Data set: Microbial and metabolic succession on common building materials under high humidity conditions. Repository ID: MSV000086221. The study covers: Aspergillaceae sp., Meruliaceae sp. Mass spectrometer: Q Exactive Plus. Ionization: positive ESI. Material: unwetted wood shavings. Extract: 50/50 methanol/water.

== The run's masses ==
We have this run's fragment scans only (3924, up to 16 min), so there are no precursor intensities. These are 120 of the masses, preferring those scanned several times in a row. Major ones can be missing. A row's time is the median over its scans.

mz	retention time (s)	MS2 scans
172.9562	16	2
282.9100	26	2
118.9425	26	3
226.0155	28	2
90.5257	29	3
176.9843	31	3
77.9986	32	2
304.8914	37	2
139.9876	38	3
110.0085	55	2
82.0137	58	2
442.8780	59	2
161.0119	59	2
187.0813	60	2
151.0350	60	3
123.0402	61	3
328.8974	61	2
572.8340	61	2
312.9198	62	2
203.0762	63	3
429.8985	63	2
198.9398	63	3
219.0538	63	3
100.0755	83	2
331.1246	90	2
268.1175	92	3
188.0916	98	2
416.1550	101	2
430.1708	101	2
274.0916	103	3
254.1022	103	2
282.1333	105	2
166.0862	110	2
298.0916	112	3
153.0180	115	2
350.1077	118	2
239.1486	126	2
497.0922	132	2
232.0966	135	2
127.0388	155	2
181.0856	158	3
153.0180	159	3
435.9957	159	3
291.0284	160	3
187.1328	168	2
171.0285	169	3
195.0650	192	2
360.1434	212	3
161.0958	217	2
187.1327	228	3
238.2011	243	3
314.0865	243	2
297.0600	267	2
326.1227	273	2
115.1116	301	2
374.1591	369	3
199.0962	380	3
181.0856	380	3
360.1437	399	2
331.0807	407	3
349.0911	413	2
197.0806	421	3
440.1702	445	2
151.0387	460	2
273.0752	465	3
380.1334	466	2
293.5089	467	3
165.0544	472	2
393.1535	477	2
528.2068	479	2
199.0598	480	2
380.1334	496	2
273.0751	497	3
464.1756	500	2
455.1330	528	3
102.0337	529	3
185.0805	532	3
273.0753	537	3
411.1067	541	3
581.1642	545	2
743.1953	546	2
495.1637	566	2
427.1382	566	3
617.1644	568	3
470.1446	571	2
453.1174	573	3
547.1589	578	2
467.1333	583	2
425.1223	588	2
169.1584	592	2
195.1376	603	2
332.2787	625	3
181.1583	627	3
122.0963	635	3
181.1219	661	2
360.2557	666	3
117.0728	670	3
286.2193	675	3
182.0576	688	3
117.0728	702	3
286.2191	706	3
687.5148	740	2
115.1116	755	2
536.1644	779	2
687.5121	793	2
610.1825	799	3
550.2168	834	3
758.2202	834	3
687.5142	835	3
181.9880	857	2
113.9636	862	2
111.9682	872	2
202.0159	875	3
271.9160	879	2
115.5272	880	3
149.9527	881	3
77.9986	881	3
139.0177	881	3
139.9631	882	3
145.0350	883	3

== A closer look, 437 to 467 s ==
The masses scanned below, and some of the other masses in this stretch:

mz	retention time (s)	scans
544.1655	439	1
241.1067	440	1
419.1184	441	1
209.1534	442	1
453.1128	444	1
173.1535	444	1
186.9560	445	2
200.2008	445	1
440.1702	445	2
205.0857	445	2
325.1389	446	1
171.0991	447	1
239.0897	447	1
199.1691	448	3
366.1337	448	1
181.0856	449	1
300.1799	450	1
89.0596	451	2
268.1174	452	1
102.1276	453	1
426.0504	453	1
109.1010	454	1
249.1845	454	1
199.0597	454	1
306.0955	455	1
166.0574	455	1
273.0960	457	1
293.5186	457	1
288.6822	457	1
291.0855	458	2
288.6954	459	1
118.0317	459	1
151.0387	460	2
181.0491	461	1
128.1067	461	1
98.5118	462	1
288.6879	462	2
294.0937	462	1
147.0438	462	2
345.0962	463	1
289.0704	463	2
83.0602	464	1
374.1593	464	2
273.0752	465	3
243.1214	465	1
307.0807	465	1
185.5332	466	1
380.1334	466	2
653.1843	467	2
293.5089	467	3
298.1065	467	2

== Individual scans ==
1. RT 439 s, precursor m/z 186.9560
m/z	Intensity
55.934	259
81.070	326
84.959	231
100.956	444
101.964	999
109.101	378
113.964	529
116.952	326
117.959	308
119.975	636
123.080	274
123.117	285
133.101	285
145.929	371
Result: Reads as inorganic or metal-containing ion. Confidence 0.80.

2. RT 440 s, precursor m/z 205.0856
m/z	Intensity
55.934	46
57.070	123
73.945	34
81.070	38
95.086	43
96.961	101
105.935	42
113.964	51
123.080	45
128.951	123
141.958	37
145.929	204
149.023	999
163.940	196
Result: Tentatively Monobutyl phthalate, CCCCOC(=O)c1ccccc1C(=O)O (C12H14O4, [M+H-H2O]+). Confidence 0.59.
Structure candidates for C12H14O4 [M+H-H2O]+, most likely first: Monobutyl phthalate, CCCCOC(=O)c1ccccc1C(=O)O, p=59%; other, p=41%
Annotated peaks: 57.070 = C4H9+ (C8H4O3 lost); 123.080 = C8H11O+ (C4H2O2 lost); 149.023 = C8H5O3+ (C4H8 lost)

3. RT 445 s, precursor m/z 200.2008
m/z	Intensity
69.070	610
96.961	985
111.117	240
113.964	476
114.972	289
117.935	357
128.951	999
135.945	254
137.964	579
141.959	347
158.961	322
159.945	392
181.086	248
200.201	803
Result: Best ion formula, uncertain: C12H26NO+. The call may need more than this one scan. Some main peaks are unassigned, so the spectrum may be mixed.

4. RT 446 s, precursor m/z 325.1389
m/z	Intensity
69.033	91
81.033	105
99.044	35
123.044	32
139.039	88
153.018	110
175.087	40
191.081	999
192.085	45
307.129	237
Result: [M+H]+ of C15H20N2O6, probably Quinoxalinedione + 2Methyl +, Cc1cc2[nH]c(=O)c(=O)n(CC(O)C(O)C(O)CO)c2cc1C. Confidence 0.82.
Structure candidates for C15H20N2O6 [M+H]+, most likely first: Quinoxalinedione + 2Methyl +, Cc1cc2[nH]c(=O)c(=O)n(CC(O)C(O)C(O)CO)c2cc1C, p=82%; other, p=18%
Annotated peaks: 69.033 = C4H5O+; 81.033 = C5H5O+; 139.039 = C7H7O3+ (C8H14N2O3 lost); 153.018 = C7H5O4+ (C8H16N2O2 lost); 175.087 = C10H11N2O+ (C5H10O5 lost); 191.081 = C10H11N2O2+ from *n1c(=O)c(=O)[nH]c2cc(C)c(C)cc21; 307.129 = C15H19N2O5+ (H2O lost)

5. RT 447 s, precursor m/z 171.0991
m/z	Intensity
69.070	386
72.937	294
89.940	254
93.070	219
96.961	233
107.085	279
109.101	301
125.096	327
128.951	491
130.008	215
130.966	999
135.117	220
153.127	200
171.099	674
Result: The ion is C7H16NaO3+. Another ion of the same compound would help confirm this. Some main peaks are unassigned, so the spectrum may be mixed.

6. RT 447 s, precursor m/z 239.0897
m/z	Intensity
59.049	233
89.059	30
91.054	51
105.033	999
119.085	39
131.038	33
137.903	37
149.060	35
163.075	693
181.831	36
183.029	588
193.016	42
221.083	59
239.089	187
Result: Best ion formula, uncertain: C12H15O5+. This scan alone may not settle the call. Confidence 0.53.
Annotated peaks: 59.049 = C3H7O+ (C9H8O4 lost); 91.054 = C7H7+ (C5H8O5 lost); 105.033 = C7H5O+ (C5H10O4 lost); 163.075 = C10H11O2+ (C2H4O3 lost); 183.029 = C8H7O5+ (C4H8 lost); 239.089 = precursor

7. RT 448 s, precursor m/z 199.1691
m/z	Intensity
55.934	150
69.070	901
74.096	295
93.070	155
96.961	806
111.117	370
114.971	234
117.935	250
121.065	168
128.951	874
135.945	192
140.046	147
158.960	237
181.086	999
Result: C12H23O2+; most likely C12H22O2 as [M+H]+. No structure assigned. Some main peaks are unassigned, so the spectrum may be mixed.

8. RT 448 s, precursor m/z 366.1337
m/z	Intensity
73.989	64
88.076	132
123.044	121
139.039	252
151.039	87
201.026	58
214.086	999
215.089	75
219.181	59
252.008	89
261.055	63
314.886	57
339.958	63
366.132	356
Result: Best ion formula, uncertain: C21H20NO5+. Confidence 0.64.
Annotated peaks: 88.076 = C4H10NO+; 123.044 = C7H7O2+; 139.039 = C7H7O3+; 151.039 = C8H7O3+; 214.086 = C13H12NO2+ (C8H8O3 lost); 261.055 = C17H9O3+ (C4H11NO2 lost); 366.132 = precursor

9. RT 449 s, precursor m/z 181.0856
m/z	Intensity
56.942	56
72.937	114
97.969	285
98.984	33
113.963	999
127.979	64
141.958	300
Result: The ion is C10H13O3+. Some main peaks are unassigned, so the spectrum may be mixed.

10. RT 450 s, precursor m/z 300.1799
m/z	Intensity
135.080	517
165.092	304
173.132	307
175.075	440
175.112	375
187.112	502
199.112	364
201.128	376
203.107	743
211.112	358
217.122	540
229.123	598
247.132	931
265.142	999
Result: C15H26NO5+; most likely C15H22O5 as [M+NH4]+. No structure assigned. Confidence 0.98.
Annotated peaks: 135.080 = C9H11O+ (C6H15NO4 lost); 165.092 = C10H13O2+ (C5H13NO3 lost); 173.132 = C13H17+; 187.112 = C13H15O+; 199.112 = C14H15O+; 201.128 = C14H17O+; 203.107 = C13H15O2+; 211.112 = C15H15O+; 217.122 = C14H17O2+; 229.123 = C15H17O2+; 247.132 = C15H19O3+ (2 H2O + NH3 lost); 265.142 = C15H21O4+ (H2O + NH3 lost)

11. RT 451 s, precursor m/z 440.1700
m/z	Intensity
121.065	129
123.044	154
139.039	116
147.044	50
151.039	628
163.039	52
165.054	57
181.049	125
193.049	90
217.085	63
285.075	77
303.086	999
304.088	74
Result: The ion is C24H26NO7+. Confidence 0.98.
Annotated peaks: 121.065 = C8H9O+; 123.044 = C7H7O2+; 139.039 = C7H7O3+; 147.044 = C9H7O2+; 151.039 = C8H7O3+; 163.039 = C9H7O3+; 165.054 = C9H9O3+; 181.049 = C9H9O4+; 193.049 = C10H9O4+; 217.085 = C13H13O3+; 285.075 = C16H13O5+ (C8H13NO2 lost); 303.086 = C16H15O6+ (C8H11NO lost)

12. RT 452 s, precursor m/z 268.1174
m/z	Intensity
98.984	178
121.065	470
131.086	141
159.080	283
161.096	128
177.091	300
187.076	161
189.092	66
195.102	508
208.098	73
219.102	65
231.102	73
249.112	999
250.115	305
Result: Best ion formula, uncertain: C13H18NO5+. Confidence 0.81.
Annotated peaks: 121.065 = C8H9O+ (C5H9NO4 lost); 131.086 = C10H11+ (C3H7NO5 lost); 159.080 = C11H11O+ (C2H7NO4 lost); 161.096 = C11H13O+ (C2H5NO4 lost); 177.091 = C11H13O2+ (C2H5NO3 lost); 187.076 = C12H11O2+; 195.102 = C11H15O3+ (C2H3NO2 lost)

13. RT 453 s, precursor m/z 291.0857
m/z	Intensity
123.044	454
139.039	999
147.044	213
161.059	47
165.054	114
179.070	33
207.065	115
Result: epicatechin, C15H14O6, [M+H]+, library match (level 2). SMILES Oc1cc(O)c2c(c1)OC(c1ccc(O)c(O)c1)C(O)C2 The isomer 3`,4,4`,5,7-Pentahydroxyflavan (Oc1cc(O)c2c(c1)OC(c1ccc(O)c(O)c1)CC2O) fits about as well.
Annotated peaks: 123.044 = C7H7O2+ (C8H8O4 lost); 139.039 = C7H7O3+ (C8H8O3 lost); 147.044 = C9H7O2+ (C6H8O4 lost); 161.059 = C10H9O2+ (C5H6O4 lost); 165.054 = C9H9O3+ (C6H6O3 lost); 179.070 = C10H11O3+ (C5H4O3 lost); 207.065 = C11H11O4+ (C4H4O2 lost)

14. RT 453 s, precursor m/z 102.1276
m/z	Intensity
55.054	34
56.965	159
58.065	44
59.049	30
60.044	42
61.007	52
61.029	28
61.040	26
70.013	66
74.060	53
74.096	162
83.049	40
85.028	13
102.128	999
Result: Tentatively Triethylamine, CCN(CC)CC (C6H15N, [M+H]+).

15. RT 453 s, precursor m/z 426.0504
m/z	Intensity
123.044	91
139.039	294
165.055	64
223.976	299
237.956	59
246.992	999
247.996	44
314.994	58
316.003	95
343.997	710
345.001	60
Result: By mass alone: 139.039 C7H7O3+, 123.044 C7H7O2+. No confident formula. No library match.

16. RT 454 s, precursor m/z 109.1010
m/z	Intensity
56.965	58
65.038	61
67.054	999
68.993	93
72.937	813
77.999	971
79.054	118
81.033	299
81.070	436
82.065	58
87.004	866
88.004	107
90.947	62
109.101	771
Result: Best ion formula, uncertain: C8H13+.

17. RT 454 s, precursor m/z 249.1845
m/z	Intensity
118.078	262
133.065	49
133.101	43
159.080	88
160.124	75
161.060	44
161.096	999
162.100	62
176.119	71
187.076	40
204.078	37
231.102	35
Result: C16H25O2+; most likely C16H24O2 as [M+H]+. No structure assigned. Confidence 0.77.
Annotated peaks: 118.078 = C9H10+•; 133.065 = C9H9O+ (C7H16O lost); 133.101 = C10H13+ (C6H12O2 lost); 161.096 = C11H13O+ (C5H12O lost)

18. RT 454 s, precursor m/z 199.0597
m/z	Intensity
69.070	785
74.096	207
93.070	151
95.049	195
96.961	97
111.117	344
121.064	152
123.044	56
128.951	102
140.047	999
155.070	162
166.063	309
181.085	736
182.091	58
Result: C9H11O5+; most likely C9H10O5 as [M+H]+. No structure assigned. Confidence 0.94.
Structure candidates for C9H10O5 [M+H]+, most likely first: Syringic acid, COc1cc(C(=O)O)cc(OC)c1O, p=6%; 3-Hydroxy-4,5-dimethoxybenzoic acid, COc1cc(C(=O)O)cc(O)c1OC, p=6%; other, p=88%
Annotated peaks: 69.070 = C5H9+ (C4H2O5 lost); 93.070 = C7H9+ (C2H2O5 lost); 95.049 = C6H7O+ (C3H4O4 lost); 121.064 = C8H9O+ (CH2O4 lost); 123.044 = C7H7O2+ (C2H4O3 lost); 140.047 = C7H8O3+•; 155.070 = C8H11O3+ (CO2 lost)

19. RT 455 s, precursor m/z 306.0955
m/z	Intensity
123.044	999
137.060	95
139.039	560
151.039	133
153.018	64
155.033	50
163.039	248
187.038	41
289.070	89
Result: C15H16NO6+; most likely C15H12O6 as [M+NH4]+. No structure assigned. Confidence 0.72.
Annotated peaks: 123.044 = C7H7O2+ (C8H9NO4 lost); 137.060 = C8H9O2+ (C7H7NO4 lost); 139.039 = C7H7O3+ (C8H9NO3 lost); 151.039 = C8H7O3+ (C7H9NO3 lost); 153.018 = C7H5O4+ (C8H11NO2 lost); 155.033 = C7H7O4+ (C8H9NO2 lost); 163.039 = C9H7O3+ (C6H9NO3 lost); 187.038 = C11H7O3+ (C4H9NO3 lost); 289.070 = C15H13O6+ (NH3 lost)

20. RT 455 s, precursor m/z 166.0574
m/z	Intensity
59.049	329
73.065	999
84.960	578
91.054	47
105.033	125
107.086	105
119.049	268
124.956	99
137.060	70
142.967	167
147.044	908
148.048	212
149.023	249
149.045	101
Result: Best ion formula, uncertain: C9H9O3+. The selected precursor is its M+1 isotope peak.

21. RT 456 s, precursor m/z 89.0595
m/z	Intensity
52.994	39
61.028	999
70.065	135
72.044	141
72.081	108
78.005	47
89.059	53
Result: Losses from the precursor: C2H4 to 61.028. By mass alone: 61.028 C2H5O2+. No confident formula. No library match.

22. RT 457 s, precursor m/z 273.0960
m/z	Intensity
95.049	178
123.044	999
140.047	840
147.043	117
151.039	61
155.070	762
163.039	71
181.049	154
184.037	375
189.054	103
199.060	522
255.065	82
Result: C12H17O7+; most likely C12H16O7 as [M+H]+. No structure assigned. Confidence 0.98. Class: Benzene and substituted derivatives.
Structure candidates for C12H16O7 [M+H]+, most likely first: COc1cc(C(=O)O)cc(OC)c1OCC(O)CO (in silico), p=13%; 2,3-dihydroxypropyl 4-hydroxy-3,5-dimethoxybenzoate, COc1cc(C(=O)OCC(O)CO)cc(OC)c1O, p=10%; COc1cc(C(=O)OC(CO)CO)cc(OC)c1O, p=10%; COc1cc(C(=O)O)cc(OC)c1OC(CO)CO (in silico), p=3%; other, p=64%
Annotated peaks: 95.049 = C6H7O+ (C6H10O6 lost); 123.044 = C7H7O2+ (C5H10O5 lost); 140.047 = C7H8O3+•; 147.043 = C9H7O2+; 151.039 = C8H7O3+ (C4H10O4 lost); 155.070 = C8H11O3+ (C4H6O4 lost); 163.039 = C9H7O3+; 181.049 = C9H9O4+ (C3H8O3 lost); 184.037 = C8H8O5+•; 189.054 = C11H9O3+; 199.060 = C9H11O5+ (C3H6O2 lost)

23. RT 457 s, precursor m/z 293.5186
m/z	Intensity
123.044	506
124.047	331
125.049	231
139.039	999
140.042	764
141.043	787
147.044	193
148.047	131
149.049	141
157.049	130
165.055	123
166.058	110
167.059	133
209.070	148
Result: No confident formula. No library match.

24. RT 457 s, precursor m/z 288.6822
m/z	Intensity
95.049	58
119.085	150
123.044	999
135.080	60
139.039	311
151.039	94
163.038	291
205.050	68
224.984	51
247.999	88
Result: No confident formula. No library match.

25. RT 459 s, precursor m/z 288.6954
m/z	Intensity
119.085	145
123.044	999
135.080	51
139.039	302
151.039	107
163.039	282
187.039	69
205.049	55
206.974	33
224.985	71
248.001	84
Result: No confident formula. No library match.

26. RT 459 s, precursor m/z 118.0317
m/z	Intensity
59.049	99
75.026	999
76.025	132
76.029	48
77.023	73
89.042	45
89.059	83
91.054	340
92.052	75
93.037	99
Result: Likely aluminium adduct ion: AlC2H7N2O2+. Confidence 0.63.

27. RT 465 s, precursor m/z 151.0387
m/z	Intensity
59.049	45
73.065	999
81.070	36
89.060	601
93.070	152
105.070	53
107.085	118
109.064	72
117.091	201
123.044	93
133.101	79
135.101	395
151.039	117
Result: The ion is C8H7O3+. Another ion of the same compound would help confirm this. Some main peaks are unassigned, so the spectrum may be mixed.

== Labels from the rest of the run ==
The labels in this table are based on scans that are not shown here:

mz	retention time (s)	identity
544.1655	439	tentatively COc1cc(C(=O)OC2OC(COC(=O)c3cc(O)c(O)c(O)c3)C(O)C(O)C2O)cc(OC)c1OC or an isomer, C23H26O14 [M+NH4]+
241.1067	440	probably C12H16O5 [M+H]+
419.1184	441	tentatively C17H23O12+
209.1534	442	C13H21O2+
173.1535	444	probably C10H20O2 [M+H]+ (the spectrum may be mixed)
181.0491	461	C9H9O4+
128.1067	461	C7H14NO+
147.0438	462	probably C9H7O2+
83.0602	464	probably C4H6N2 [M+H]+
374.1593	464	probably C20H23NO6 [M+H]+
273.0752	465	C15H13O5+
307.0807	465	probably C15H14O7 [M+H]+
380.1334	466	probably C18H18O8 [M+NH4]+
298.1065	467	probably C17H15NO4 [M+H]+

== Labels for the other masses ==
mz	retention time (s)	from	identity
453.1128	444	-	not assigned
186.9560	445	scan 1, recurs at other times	probably an inorganic or metal-containing ion (perhaps background, or a peak's tail)
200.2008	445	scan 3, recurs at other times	tentatively C12H26NO+ (the spectrum may be mixed) (perhaps background, or a peak's tail)
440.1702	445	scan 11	C24H26NO7+
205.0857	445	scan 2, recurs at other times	tentatively Monobutyl phthalate, C12H14O4 [M+H-H2O]+, usually a lab contaminant (perhaps background, or a peak's tail)
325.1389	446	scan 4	likely Quinoxalinedione + 2Methyl +, C15H20N2O6 [M+H]+
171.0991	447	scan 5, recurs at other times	probably C7H16NaO3+ (the spectrum may be mixed) (perhaps background, or a peak's tail)
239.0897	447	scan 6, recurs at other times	tentatively C12H15O5+ (perhaps background, or a peak's tail)
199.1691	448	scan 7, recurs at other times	probably C12H22O2 [M+H]+ (the spectrum may be mixed) (perhaps background, or a peak's tail)
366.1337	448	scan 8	tentatively C21H20NO5+
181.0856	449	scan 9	probably C10H13O3+ (the spectrum may be mixed)
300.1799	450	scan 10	probably C15H22O5 [M+NH4]+
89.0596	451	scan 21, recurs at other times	not assigned (perhaps background, or a peak's tail)
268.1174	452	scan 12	tentatively C13H18NO5+
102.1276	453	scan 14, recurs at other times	tentatively Triethylamine, C6H15N [M+H]+, usually a lab contaminant (perhaps background, or a peak's tail)
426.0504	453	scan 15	not assigned
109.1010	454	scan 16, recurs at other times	tentatively C8H13+ (perhaps background, or a peak's tail)
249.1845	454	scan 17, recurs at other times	probably C16H24O2 [M+H]+ (perhaps background, or a peak's tail)
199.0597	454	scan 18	probably C9H10O5 [M+H]+
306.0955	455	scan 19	probably C15H12O6 [M+NH4]+
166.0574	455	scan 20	perhaps an isotope peak of C9H9O3+
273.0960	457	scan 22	probably C12H16O7 [M+H]+
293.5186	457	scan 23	not assigned
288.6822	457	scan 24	not assigned
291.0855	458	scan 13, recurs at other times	putatively epicatechin or an isomer, C15H14O6 [M+H]+ (perhaps background, or a peak's tail)
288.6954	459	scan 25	not assigned
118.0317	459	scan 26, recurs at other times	probably an aluminium adduct ion (perhaps background, or a peak's tail)
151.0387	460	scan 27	probably C8H7O3+ (the spectrum may be mixed)
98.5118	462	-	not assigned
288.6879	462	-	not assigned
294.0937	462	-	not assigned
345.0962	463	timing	probably [M+H-H2O]+ of the molecule that gives 380.1334 (C18H18O8)
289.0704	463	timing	probably [M+H-H2O]+ of the molecule that gives 307.0807 (C15H14O7)
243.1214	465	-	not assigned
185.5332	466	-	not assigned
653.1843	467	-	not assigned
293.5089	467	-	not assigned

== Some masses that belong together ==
- At 465 s, 2 masses probably come from one molecule, C15H14O7: 307.0807 [M+H]+ and 289.0704 [M+H-H2O]+.
- At 466 s, 2 masses probably come from one molecule, C18H18O8: 380.1334 [M+NH4]+ and 345.0962 [M+H-H2O]+.